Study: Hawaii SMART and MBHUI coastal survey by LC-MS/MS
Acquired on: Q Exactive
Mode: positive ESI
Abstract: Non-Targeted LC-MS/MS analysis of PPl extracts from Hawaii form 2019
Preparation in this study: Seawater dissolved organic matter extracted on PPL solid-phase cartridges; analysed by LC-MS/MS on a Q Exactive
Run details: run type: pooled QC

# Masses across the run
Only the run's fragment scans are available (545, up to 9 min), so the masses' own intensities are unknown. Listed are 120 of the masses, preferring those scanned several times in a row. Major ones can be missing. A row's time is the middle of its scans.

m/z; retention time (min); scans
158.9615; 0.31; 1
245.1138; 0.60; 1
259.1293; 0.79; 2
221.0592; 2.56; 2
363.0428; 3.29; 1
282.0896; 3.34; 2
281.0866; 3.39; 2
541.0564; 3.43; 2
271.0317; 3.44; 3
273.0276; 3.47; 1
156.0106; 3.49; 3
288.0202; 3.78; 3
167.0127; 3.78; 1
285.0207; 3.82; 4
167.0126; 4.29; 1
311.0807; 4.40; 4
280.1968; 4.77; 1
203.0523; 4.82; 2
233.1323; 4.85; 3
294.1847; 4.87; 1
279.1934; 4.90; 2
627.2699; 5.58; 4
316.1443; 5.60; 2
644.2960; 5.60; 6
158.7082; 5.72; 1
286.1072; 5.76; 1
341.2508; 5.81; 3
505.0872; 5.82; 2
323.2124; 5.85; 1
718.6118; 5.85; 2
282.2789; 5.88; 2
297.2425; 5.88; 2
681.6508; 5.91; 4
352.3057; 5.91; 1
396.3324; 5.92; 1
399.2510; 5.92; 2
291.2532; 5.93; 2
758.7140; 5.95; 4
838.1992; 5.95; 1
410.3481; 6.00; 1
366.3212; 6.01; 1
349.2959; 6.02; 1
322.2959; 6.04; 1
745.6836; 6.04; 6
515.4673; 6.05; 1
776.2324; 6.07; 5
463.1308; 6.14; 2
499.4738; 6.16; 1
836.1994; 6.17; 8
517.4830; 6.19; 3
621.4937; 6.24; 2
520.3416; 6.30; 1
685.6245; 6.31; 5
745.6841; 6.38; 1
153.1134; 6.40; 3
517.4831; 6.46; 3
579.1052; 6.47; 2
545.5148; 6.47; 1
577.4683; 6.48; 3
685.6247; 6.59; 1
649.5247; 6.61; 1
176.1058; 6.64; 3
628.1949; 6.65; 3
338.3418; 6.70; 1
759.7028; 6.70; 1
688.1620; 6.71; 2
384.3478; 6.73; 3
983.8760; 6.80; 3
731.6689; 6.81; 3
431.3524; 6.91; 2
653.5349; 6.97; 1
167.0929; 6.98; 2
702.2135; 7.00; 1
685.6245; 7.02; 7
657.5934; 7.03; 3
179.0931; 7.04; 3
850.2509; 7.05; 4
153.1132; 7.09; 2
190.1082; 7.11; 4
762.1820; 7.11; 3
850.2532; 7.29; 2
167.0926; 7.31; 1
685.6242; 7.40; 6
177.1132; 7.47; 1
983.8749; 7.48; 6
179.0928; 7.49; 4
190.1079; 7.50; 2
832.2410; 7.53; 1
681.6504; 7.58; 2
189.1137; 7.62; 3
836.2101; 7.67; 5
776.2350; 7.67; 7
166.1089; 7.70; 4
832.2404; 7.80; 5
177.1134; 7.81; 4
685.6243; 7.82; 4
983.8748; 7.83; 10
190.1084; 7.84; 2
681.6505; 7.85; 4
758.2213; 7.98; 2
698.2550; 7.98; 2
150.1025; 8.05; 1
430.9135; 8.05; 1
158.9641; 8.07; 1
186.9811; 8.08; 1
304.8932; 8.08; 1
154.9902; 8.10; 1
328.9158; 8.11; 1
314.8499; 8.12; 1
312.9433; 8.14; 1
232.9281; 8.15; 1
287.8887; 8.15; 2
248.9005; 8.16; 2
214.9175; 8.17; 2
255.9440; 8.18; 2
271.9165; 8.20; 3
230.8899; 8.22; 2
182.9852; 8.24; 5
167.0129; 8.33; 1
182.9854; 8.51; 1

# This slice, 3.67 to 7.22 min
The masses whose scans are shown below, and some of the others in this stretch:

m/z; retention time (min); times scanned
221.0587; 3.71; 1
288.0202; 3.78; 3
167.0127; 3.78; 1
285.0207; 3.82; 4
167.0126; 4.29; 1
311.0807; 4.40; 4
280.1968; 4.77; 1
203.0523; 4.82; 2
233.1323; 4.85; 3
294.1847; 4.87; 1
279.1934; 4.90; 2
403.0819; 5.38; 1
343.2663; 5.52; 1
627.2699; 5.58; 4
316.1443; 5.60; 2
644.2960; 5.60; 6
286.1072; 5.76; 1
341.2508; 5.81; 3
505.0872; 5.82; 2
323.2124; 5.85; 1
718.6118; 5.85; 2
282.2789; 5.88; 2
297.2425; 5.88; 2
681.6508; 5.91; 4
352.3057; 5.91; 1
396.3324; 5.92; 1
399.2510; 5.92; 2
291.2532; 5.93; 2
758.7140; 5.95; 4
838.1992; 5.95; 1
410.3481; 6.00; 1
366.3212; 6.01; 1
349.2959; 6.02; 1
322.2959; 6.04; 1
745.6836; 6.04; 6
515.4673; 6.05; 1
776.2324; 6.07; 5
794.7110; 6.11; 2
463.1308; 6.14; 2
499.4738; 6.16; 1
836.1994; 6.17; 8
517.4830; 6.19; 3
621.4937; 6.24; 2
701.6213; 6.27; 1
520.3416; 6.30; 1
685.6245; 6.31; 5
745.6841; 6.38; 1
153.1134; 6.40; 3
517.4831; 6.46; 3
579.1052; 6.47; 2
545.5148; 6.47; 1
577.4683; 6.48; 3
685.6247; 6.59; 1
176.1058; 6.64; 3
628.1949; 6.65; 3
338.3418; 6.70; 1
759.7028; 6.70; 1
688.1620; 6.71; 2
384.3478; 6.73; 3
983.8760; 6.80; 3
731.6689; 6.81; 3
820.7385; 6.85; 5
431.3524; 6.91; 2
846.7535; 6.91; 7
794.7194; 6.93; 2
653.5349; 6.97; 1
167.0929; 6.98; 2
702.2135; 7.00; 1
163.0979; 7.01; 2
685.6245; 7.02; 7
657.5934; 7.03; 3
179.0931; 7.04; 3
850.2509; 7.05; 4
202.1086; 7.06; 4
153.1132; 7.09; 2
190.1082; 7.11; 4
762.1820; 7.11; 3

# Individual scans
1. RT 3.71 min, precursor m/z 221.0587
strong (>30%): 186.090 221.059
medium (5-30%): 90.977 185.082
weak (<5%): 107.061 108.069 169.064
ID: Ion C10H10ClN4+, likely [M+H]+ of C10H9ClN4; structure open.
Peak assignments: 107.061: C6H7N2+; 108.069: C6H8N2+•; 185.082: C10H9N4+ (HCl lost); 186.090: C10H10N4+•; 221.059: C10H10ClN4+ (precursor)
Structure candidates for C10H9ClN4 [M+H]+, most likely first: 0.07 4-N-(6-chloropyridazin-3-yl)benzene-1,4-diamine, Nc1ccc(Nc2ccc(Cl)nn2)cc1; 0.06 Nc1ccc(Nc2nccc(Cl)n2)cc1 (in silico); 0.06 4-N-(5-chloropyrimidin-2-yl)benzene-1,4-diamine, Nc1ccc(Nc2ncc(Cl)cn2)cc1; 0.81 other

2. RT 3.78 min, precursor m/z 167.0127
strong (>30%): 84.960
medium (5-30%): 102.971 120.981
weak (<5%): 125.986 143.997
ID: Probably not a sample metabolite as such: calcium adduct ion, CaC5H7N2O2+.

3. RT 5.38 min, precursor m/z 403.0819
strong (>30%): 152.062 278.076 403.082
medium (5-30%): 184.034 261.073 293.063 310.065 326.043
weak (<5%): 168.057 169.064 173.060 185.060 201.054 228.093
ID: Ion C24H19O2S2+, likely [M+H]+ of C24H18O2S2; structure open.
Peak assignments: 152.062: C12H8+•; 173.060: C11H9O2+; 184.034: C12H8S+•; 185.060: C12H9O2+; 261.073: C18H13S+; 278.076: C18H14OS+•; 293.063: C18H13O2S+; 326.043: C18H14O2S2+•; 403.082: C24H19O2S2+ (precursor)
Structure candidates, most likely first: 0.44 1-(benzenesulfinyl)-4-[4-(benzenesulfinyl)phenyl]benzene, O=S(c1ccccc1)c1ccc(-c2ccc(S(=O)c3ccccc3)cc2)cc1 as [M+H]+; 0.04 O=S(c1ccccc1)c1ccc([S+](=O)(c2ccccc2)c2ccccc2)cc1 as [M]+ (in silico); 0.52 other

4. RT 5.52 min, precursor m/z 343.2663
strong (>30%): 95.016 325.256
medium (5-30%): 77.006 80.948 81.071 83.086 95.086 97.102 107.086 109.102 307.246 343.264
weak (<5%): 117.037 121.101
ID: Ion C20H39O2S+, likely [M+H]+ of C20H38O2S; structure open.
Peak assignments: 77.006: C2H5OS+; 81.071: C6H9+; 83.086: C6H11+; 95.016: C2H7O2S+; 95.086: C7H11+; 97.102: C7H13+; 107.086: C8H11+; 109.102: C8H13+; 117.037: C5H9OS+; 121.101: C9H13+; 307.246: C20H35S+ (2 H2O lost); 325.256: C20H37OS+ (H2O lost); 343.264: C20H39O2S+ (precursor)
Structure candidates for C20H38O2S [M+H]+, most likely first: 0.18 CCCCCC=CCC=CCCCCCCCCS(=O)CCO (in silico); 0.82 other

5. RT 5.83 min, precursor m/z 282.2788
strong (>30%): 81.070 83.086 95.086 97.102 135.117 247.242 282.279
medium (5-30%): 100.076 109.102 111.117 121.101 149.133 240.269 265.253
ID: A weak lead: FA 18:1 amide, C18H35NO, [M+H]+.
Peak assignments: 81.070: C6H9+; 83.086: C6H11+; 95.086: C7H11+; 97.102: C7H13+; 100.076: C5H10NO+; 109.102: C8H13+; 111.117: C8H15+; 121.101: C9H13+; 135.117: C10H15+; 149.133: C11H17+; 240.269: C16H34N+ (C2H2O lost); 247.242: C18H31+ (H2O + NH3 lost); 265.253: C18H33O+ (NH3 lost); 282.279: C18H36NO+ (precursor)

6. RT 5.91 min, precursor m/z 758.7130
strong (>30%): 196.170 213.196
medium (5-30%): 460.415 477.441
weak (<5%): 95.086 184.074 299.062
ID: Candidate ion formulas, none certain: C48H92N3O3+, score 0.67. If right, neutral C48H91N3O3, [M+H]+. Under C48H92N3O3+: fragment formulas: 477.441 C30H57N2O2+, 460.415 C30H54NO2+, 213.196 C12H25N2O+, 196.170 C12H22NO+. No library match.

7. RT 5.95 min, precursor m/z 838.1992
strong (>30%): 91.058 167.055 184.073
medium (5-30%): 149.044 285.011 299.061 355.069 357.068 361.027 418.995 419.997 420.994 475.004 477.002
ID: Reads as siloxane background ion.

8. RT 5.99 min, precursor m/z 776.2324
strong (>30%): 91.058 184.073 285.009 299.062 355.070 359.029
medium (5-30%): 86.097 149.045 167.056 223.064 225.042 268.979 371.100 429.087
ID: Reads as siloxane background ion.

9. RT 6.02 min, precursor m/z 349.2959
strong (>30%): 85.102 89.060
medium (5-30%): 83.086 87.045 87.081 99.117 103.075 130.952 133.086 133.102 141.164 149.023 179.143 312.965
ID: Ion C19H41O5+, likely [M+H]+ of C19H40O5; structure open. Likely class: Organooxygen compounds.
Peak assignments: 83.086: C6H11+; 85.102: C6H13+; 87.045: C4H7O2+; 87.081: C5H11O+; 99.117: C7H15+; 103.075: C5H11O2+; 133.102: C10H13+; 141.164: C10H21+; 179.143: C12H19O+
Structure candidates for C19H40O5 [M+H]+, most likely first: 0.08 CCCCCCCCCCOCCOCCOCCOCC(C)O (in silico); 0.03 CCCCCCCCCCOCC(C)OCCOCCOCCO (in silico); 0.03 CCCCCCCCCCOCCOCCOCCOCCCO (in silico); 0.86 other

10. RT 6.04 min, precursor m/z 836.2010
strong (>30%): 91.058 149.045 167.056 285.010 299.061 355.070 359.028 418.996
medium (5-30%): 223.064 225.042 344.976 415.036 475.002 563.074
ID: Reads as siloxane background ion.

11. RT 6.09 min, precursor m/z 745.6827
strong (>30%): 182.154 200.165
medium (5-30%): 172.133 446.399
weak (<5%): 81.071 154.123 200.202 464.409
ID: Candidate ion formulas, none certain: C47H89N2O4+, score 0.45. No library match.

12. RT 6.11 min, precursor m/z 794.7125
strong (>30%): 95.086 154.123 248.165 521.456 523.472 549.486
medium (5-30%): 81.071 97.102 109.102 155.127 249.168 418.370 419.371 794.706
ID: By mass alone: 109.102 C8H13+, 97.102 C7H13+, 95.086 C7H11+, 81.071 C6H9+. No formula scored well. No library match.

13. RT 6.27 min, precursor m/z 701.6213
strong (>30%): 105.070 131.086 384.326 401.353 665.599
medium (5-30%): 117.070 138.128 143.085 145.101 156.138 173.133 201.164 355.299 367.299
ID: [M+H]+ of C44H80N2O4; a weak lead is CCCCCCC(O)CCCCCCCCCCC(=O)NCc1cccc(CNC(=O)CCCCCCCCCCC(O)CCCCCC)c1 or something close to it.
Peak assignments: 105.070: C8H9+; 117.070: C9H9+; 131.086: C10H11+; 138.128: C9H16N+; 143.085: C11H11+; 145.101: C11H13+; 156.138: C9H18NO+; 173.133: C13H17+; 201.164: C15H21+; 355.299: C20H39N2O3+; 367.299: C26H39O+; 384.326: C26H42NO+; 401.353: C26H45N2O+; 665.599: C44H77N2O2+ (2 H2O lost)

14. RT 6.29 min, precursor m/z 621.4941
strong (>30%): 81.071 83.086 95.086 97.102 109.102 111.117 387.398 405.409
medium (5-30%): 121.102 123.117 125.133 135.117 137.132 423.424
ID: Ion formula C34H69O9+; adduct and structure open.
Peak assignments: 81.071: C6H9+; 83.086: C6H11+; 95.086: C7H11+; 97.102: C7H13+; 109.102: C8H13+; 111.117: C8H15+; 121.102: C9H13+; 123.117: C9H15+; 125.133: C9H17+; 135.117: C10H15+; 137.132: C10H17+

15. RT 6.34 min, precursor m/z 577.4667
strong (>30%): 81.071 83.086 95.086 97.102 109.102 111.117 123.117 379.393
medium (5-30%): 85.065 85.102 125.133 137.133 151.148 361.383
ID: [M+H]+ of C32H64O8; probably CC(O)CCCCCCCCCCCCCCCCCCCCCC(O)CCOC1OC(CO)C(O)C(O)C1O or a near isomer.
Peak assignments: 81.071: C6H9+; 83.086: C6H11+; 85.065: C5H9O+; 85.102: C6H13+; 95.086: C7H11+; 97.102: C7H13+; 109.102: C8H13+; 111.117: C8H15+; 123.117: C9H15+; 125.133: C9H17+; 137.133: C10H17+; 151.148: C11H19+; 379.393: C26H51O+

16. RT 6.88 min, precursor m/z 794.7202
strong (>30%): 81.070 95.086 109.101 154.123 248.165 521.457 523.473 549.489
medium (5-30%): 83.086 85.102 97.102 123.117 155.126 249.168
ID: The ion is best explained as C49H96NO6+.
Peak assignments: 81.070: C6H9+; 83.086: C6H11+; 85.102: C6H13+; 95.086: C7H11+; 97.102: C7H13+; 109.101: C8H13+; 123.117: C9H15+; 154.123: C9H16NO+; 248.165: C15H22NO2+; 521.457: C33H61O4+; 523.473: C33H63O4+; 549.489: C35H65O4+

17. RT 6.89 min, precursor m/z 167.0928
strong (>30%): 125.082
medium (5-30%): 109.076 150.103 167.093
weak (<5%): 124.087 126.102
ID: Ion C7H11N4O+, likely [M+H]+ of C7H10N4O; structure open. Likely class: Organonitrogen compounds.
Peak assignments: 109.076: C6H9N2+ (CH2N2O lost); 125.082: C5H9N4+ (C2H2O lost); 167.093: C7H11N4O+ (precursor)
Structure candidates for C7H10N4O [M+H]+, most likely first: 0.06 CC(=O)Nc1nc(C)nc(C)n1 (in silico); 0.05 CC(=O)Nc1nnc(C)c(C)n1 (in silico); 0.04 N-[6-(methylamino)pyrimidin-4-yl]acetamide, CNc1cc(NC(C)=O)ncn1; 0.85 other

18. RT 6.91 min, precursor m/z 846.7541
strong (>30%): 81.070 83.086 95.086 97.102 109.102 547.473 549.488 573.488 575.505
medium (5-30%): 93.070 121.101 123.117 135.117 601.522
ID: Level 3: TG 50:3 | C53H96O6 | [M+NH4]+.
Peak assignments: 81.070: C6H9+; 83.086: C6H11+; 93.070: C7H9+; 95.086: C7H11+; 97.102: C7H13+; 109.102: C8H13+; 121.101: C9H13+; 123.117: C9H15+; 135.117: C10H15+; 547.473: C35H63O4+; 549.488: C35H65O4+; 573.488: C37H65O4+; 575.505: C37H67O4+; 601.522: C39H69O4+

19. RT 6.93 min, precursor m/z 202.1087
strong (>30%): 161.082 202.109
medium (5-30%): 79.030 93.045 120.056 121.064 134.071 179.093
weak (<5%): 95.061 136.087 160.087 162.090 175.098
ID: Ion formula C10H12N5+; adduct and structure open.
Peak assignments: 79.030: C4H3N2+; 93.045: C5H5N2+; 120.056: C6H6N3+ (C4H6N2 lost); 134.071: C7H8N3+ (C3H4N2 lost); 161.082: C8H9N4+ (C2H3N lost); 175.098: C9H11N4+ (HCN lost); 202.109: C10H12N5+ (precursor)

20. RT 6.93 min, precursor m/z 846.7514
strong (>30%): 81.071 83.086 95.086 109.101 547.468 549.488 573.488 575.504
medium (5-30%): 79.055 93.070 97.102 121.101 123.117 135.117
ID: triacylglycerol; TG 50:3; C53H96O6; [M+NH4]+. Sum composition; the individual chains are not resolved.
Peak assignments: 79.055: C6H7+; 81.071: C6H9+; 83.086: C6H11+; 93.070: C7H9+; 95.086: C7H11+; 97.102: C7H13+; 109.101: C8H13+; 121.101: C9H13+; 123.117: C9H15+; 135.117: C10H15+; 549.488: C35H65O4+; 573.488: C37H65O4+; 575.504: C37H67O4+

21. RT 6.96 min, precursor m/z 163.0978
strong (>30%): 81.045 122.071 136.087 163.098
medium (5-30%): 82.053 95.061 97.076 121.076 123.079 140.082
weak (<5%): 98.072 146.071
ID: Ion formula C8H11N4+; adduct and structure open.
Peak assignments: 81.045: C4H5N2+ (C4H6N2 lost); 95.061: C5H7N2+ (C3H4N2 lost); 97.076: C5H9N2+ (C3H2N2 lost); 121.076: C7H9N2+ (CH2N2 lost); 122.071: C6H8N3+ (C2H3N lost); 123.079: C6H9N3+•; 136.087: C7H10N3+ (HCN lost); 163.098: C8H11N4+ (precursor)

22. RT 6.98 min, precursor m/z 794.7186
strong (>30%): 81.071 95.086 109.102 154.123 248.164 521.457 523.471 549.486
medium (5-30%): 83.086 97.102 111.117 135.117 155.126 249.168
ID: By mass alone: 135.117 C10H15+, 111.117 C8H15+, 109.102 C8H13+, 97.102 C7H13+, 95.086 C7H11+, 83.086 C6H11+, 81.071 C6H9+. No formula scored well. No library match.

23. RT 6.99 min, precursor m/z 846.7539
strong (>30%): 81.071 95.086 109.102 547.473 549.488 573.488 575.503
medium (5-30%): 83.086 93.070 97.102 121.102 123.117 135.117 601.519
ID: Level 3: TG 50:3 | C53H96O6 | [M+NH4]+.
Peak assignments: 81.071: C6H9+; 83.086: C6H11+; 93.070: C7H9+; 95.086: C7H11+; 97.102: C7H13+; 109.102: C8H13+; 121.102: C9H13+; 123.117: C9H15+; 135.117: C10H15+; 547.473: C35H63O4+; 549.488: C35H65O4+; 573.488: C37H65O4+; 575.503: C37H67O4+; 601.519: C39H69O4+

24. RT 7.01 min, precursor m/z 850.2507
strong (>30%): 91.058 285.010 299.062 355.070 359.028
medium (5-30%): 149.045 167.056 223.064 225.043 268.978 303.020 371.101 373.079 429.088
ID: Reads as siloxane background ion.

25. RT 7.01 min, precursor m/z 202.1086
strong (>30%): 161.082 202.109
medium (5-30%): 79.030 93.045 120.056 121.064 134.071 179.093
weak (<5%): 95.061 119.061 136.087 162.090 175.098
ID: Ion formula C10H12N5+; adduct and structure open.
Peak assignments: 79.030: C4H3N2+; 93.045: C5H5N2+; 120.056: C6H6N3+ (C4H6N2 lost); 134.071: C7H8N3+ (C3H4N2 lost); 161.082: C8H9N4+ (C2H3N lost); 175.098: C9H11N4+ (HCN lost); 202.109: C10H12N5+ (precursor)

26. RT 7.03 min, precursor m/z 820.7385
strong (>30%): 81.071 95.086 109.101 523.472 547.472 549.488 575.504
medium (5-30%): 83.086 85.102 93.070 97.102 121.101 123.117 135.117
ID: [M+NH4]+ of TG 48:2, C51H94O6 (rule-based lipid annotation). Sum composition; the individual chains are not resolved.
Peak assignments: 81.071: C6H9+; 83.086: C6H11+; 85.102: C6H13+; 93.070: C7H9+; 95.086: C7H11+; 97.102: C7H13+; 109.101: C8H13+; 121.101: C9H13+; 123.117: C9H15+; 135.117: C10H15+; 523.472: C33H63O4+; 547.472: C35H63O4+; 549.488: C35H65O4+; 575.504: C37H67O4+

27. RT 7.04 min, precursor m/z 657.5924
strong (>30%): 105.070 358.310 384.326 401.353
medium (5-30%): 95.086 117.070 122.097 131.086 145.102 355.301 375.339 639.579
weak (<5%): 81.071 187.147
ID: Ion formula probably C42H77N2O3+.
Peak assignments: 81.071: C6H9+; 95.086: C7H11+; 105.070: C8H9+; 117.070: C9H9+; 122.097: C8H12N+; 131.086: C10H11+; 145.102: C11H13+; 355.301: C25H39O+; 358.310: C24H40NO+; 375.339: C24H43N2O+; 384.326: C26H42NO+; 401.353: C26H45N2O+

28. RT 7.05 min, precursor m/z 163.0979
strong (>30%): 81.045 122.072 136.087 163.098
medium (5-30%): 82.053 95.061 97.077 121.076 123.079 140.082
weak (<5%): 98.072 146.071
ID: Ion formula C8H11N4+; adduct and structure open.
Peak assignments: 81.045: C4H5N2+ (C4H6N2 lost); 95.061: C5H7N2+ (C3H4N2 lost); 97.077: C5H9N2+ (C3H2N2 lost); 121.076: C7H9N2+ (CH2N2 lost); 122.072: C6H8N3+ (C2H3N lost); 123.079: C6H9N3+•; 136.087: C7H10N3+ (HCN lost); 163.098: C8H11N4+ (precursor)

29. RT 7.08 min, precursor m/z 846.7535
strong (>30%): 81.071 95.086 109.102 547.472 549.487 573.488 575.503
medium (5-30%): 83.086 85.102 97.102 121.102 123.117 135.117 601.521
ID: [M+NH4]+ of TG 50:3, C53H96O6 (rule-based lipid annotation). Sum composition; the individual chains are not resolved.
Peak assignments: 81.071: C6H9+; 83.086: C6H11+; 85.102: C6H13+; 95.086: C7H11+; 97.102: C7H13+; 109.102: C8H13+; 121.102: C9H13+; 123.117: C9H15+; 135.117: C10H15+; 547.472: C35H63O4+; 549.487: C35H65O4+; 573.488: C37H65O4+; 575.503: C37H67O4+; 601.521: C39H69O4+

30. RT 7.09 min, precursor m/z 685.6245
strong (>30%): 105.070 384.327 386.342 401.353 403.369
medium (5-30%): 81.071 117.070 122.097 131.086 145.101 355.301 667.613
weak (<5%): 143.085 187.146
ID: Ion C44H81N2O3+, likely [M+H]+ of C44H80N2O3; structure open. Likely class: Fatty Acyls.
Peak assignments: 81.071: C6H9+; 105.070: C8H9+; 117.070: C9H9+; 122.097: C8H12N+; 131.086: C10H11+; 145.101: C11H13+; 355.301: C25H39O+; 384.327: C26H42NO+; 386.342: C26H44NO+; 401.353: C26H45N2O+; 403.369: C26H47N2O+; 667.613: C44H79N2O2+ (H2O lost)

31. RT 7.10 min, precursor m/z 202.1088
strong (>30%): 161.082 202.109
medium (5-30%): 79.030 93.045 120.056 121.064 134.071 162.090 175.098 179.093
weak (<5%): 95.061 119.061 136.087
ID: Ion formula C10H12N5+; adduct and structure open.
Peak assignments: 79.030: C4H3N2+; 93.045: C5H5N2+; 120.056: C6H6N3+ (C4H6N2 lost); 134.071: C7H8N3+ (C3H4N2 lost); 161.082: C8H9N4+ (C2H3N lost); 175.098: C9H11N4+ (HCN lost); 202.109: C10H12N5+ (precursor)

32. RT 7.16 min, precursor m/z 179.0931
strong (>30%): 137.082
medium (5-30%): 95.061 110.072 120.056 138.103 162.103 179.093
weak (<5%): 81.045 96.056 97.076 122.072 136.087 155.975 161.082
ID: Ion formula C8H11N4O+; adduct and structure open.
Peak assignments: 95.061: C5H7N2+ (C3H4N2O lost); 96.056: C4H6N3+ (C4H5NO lost); 97.076: C5H9N2+ (C3H2N2O lost); 110.072: C5H8N3+ (C3H3NO lost); 120.056: C6H6N3+ (C2H5NO lost); 136.087: C7H10N3+ (HNCO lost); 137.082: C6H9N4+ (C2H2O lost); 161.082: C8H9N4+ (H2O lost); 179.093: C8H11N4O+ (precursor)

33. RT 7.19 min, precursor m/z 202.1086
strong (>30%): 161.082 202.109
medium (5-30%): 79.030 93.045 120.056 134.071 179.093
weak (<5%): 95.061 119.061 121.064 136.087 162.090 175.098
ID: Ion formula C10H12N5+; adduct and structure open.
Peak assignments: 79.030: C4H3N2+; 93.045: C5H5N2+; 120.056: C6H6N3+ (C4H6N2 lost); 134.071: C7H8N3+ (C3H4N2 lost); 161.082: C8H9N4+ (C2H3N lost); 175.098: C9H11N4+ (HCN lost); 202.109: C10H12N5+ (precursor)

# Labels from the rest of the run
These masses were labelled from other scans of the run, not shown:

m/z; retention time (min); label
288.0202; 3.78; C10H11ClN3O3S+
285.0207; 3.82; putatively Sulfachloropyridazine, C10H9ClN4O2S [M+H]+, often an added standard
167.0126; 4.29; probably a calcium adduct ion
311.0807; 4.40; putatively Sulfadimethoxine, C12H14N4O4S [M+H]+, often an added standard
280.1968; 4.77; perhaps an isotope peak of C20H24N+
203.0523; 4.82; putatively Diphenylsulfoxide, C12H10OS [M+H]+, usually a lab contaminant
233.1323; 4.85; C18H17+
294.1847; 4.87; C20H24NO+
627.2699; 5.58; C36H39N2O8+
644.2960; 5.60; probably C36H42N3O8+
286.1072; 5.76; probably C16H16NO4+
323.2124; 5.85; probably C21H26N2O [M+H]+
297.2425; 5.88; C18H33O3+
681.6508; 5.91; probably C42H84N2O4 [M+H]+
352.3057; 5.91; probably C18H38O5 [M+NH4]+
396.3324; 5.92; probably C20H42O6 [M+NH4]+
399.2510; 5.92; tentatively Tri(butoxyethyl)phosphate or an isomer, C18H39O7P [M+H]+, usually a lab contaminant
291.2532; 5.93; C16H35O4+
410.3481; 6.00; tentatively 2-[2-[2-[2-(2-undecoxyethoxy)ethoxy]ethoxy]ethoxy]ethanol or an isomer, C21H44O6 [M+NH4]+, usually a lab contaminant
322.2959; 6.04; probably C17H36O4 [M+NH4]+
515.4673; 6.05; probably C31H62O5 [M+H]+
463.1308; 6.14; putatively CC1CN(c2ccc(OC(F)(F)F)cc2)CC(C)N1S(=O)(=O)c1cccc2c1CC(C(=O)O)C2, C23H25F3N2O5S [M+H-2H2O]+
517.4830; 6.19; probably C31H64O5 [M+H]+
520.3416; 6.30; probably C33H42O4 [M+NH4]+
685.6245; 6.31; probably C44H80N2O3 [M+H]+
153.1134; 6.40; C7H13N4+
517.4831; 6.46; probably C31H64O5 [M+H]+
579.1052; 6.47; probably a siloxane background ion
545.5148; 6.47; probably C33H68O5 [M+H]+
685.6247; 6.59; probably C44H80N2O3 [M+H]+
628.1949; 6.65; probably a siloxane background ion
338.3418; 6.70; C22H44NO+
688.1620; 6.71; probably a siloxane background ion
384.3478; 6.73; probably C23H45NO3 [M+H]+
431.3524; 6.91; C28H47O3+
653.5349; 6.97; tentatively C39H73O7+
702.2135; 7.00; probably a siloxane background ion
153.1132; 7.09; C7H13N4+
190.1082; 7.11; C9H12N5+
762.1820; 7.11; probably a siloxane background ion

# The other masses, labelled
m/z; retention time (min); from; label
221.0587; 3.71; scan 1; probably C10H9ClN4 [M+H]+
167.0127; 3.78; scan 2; probably a calcium adduct ion
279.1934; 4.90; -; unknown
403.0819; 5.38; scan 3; probably C24H18O2S2 [M+H]+
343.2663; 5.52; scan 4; probably C20H38O2S [M+H]+
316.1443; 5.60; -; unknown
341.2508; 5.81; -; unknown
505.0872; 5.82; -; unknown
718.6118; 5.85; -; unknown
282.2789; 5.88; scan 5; tentatively FA 18:1 amide, C18H35NO [M+H]+, usually a lab contaminant
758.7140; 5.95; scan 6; unknown
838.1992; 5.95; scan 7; probably a siloxane background ion
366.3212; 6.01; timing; probably [M+NH4]+ of the molecule that gives 349.2959 (C19H40O5)
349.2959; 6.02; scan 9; probably C19H40O5 [M+H]+
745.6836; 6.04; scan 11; unknown
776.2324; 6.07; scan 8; probably a siloxane background ion
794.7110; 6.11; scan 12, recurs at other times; unknown (perhaps background, or a peak's tail)
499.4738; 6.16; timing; probably [M+H-H2O]+ of the molecule that gives 517.4830 (C31H64O5)
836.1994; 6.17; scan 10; probably a siloxane background ion
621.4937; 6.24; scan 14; C34H69O9+
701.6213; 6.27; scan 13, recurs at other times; tentatively CCCCCCC(O)CCCCCCCCCCC(=O)NCc1cccc(CNC(=O)CCCCCCCCCCC(O)CCCCCC)c1 or an isomer, C44H80N2O4 [M+H]+, usually a lab contaminant (perhaps background, or a peak's tail)
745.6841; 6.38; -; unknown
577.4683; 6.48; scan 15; likely CC(O)CCCCCCCCCCCCCCCCCCCCCC(O)CCOC1OC(CO)C(O)C(O)C1O or an isomer, C32H64O8 [M+H]+
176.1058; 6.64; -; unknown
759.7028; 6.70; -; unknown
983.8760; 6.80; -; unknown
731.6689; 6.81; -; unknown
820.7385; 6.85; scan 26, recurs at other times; TG 48:2, C51H94O6 [M+NH4]+ (perhaps background, or a peak's tail)
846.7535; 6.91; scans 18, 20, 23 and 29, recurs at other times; TG 50:3, C53H96O6 [M+NH4]+ (perhaps background, or a peak's tail)
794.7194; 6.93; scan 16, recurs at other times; C49H96NO6+ (perhaps background, or a peak's tail)
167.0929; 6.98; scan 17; probably C7H10N4O [M+H]+
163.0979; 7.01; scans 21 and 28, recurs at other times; C8H11N4+ (perhaps background, or a peak's tail)
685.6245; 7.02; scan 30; probably C44H80N2O3 [M+H]+
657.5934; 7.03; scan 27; tentatively C42H77N2O3+
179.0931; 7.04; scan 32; C8H11N4O+
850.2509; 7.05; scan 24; probably a siloxane background ion
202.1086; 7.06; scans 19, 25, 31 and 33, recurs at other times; C10H12N5+ (perhaps background, or a peak's tail)

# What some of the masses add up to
- At 6.02 min, 2 masses probably come from one molecule, C19H40O5: 349.2959 [M+H]+ and 366.3212 [M+NH4]+.
- At 6.19 min, 2 masses probably come from one molecule, C31H64O5: 517.4830 [M+H]+ and 499.4738 [M+H-H2O]+.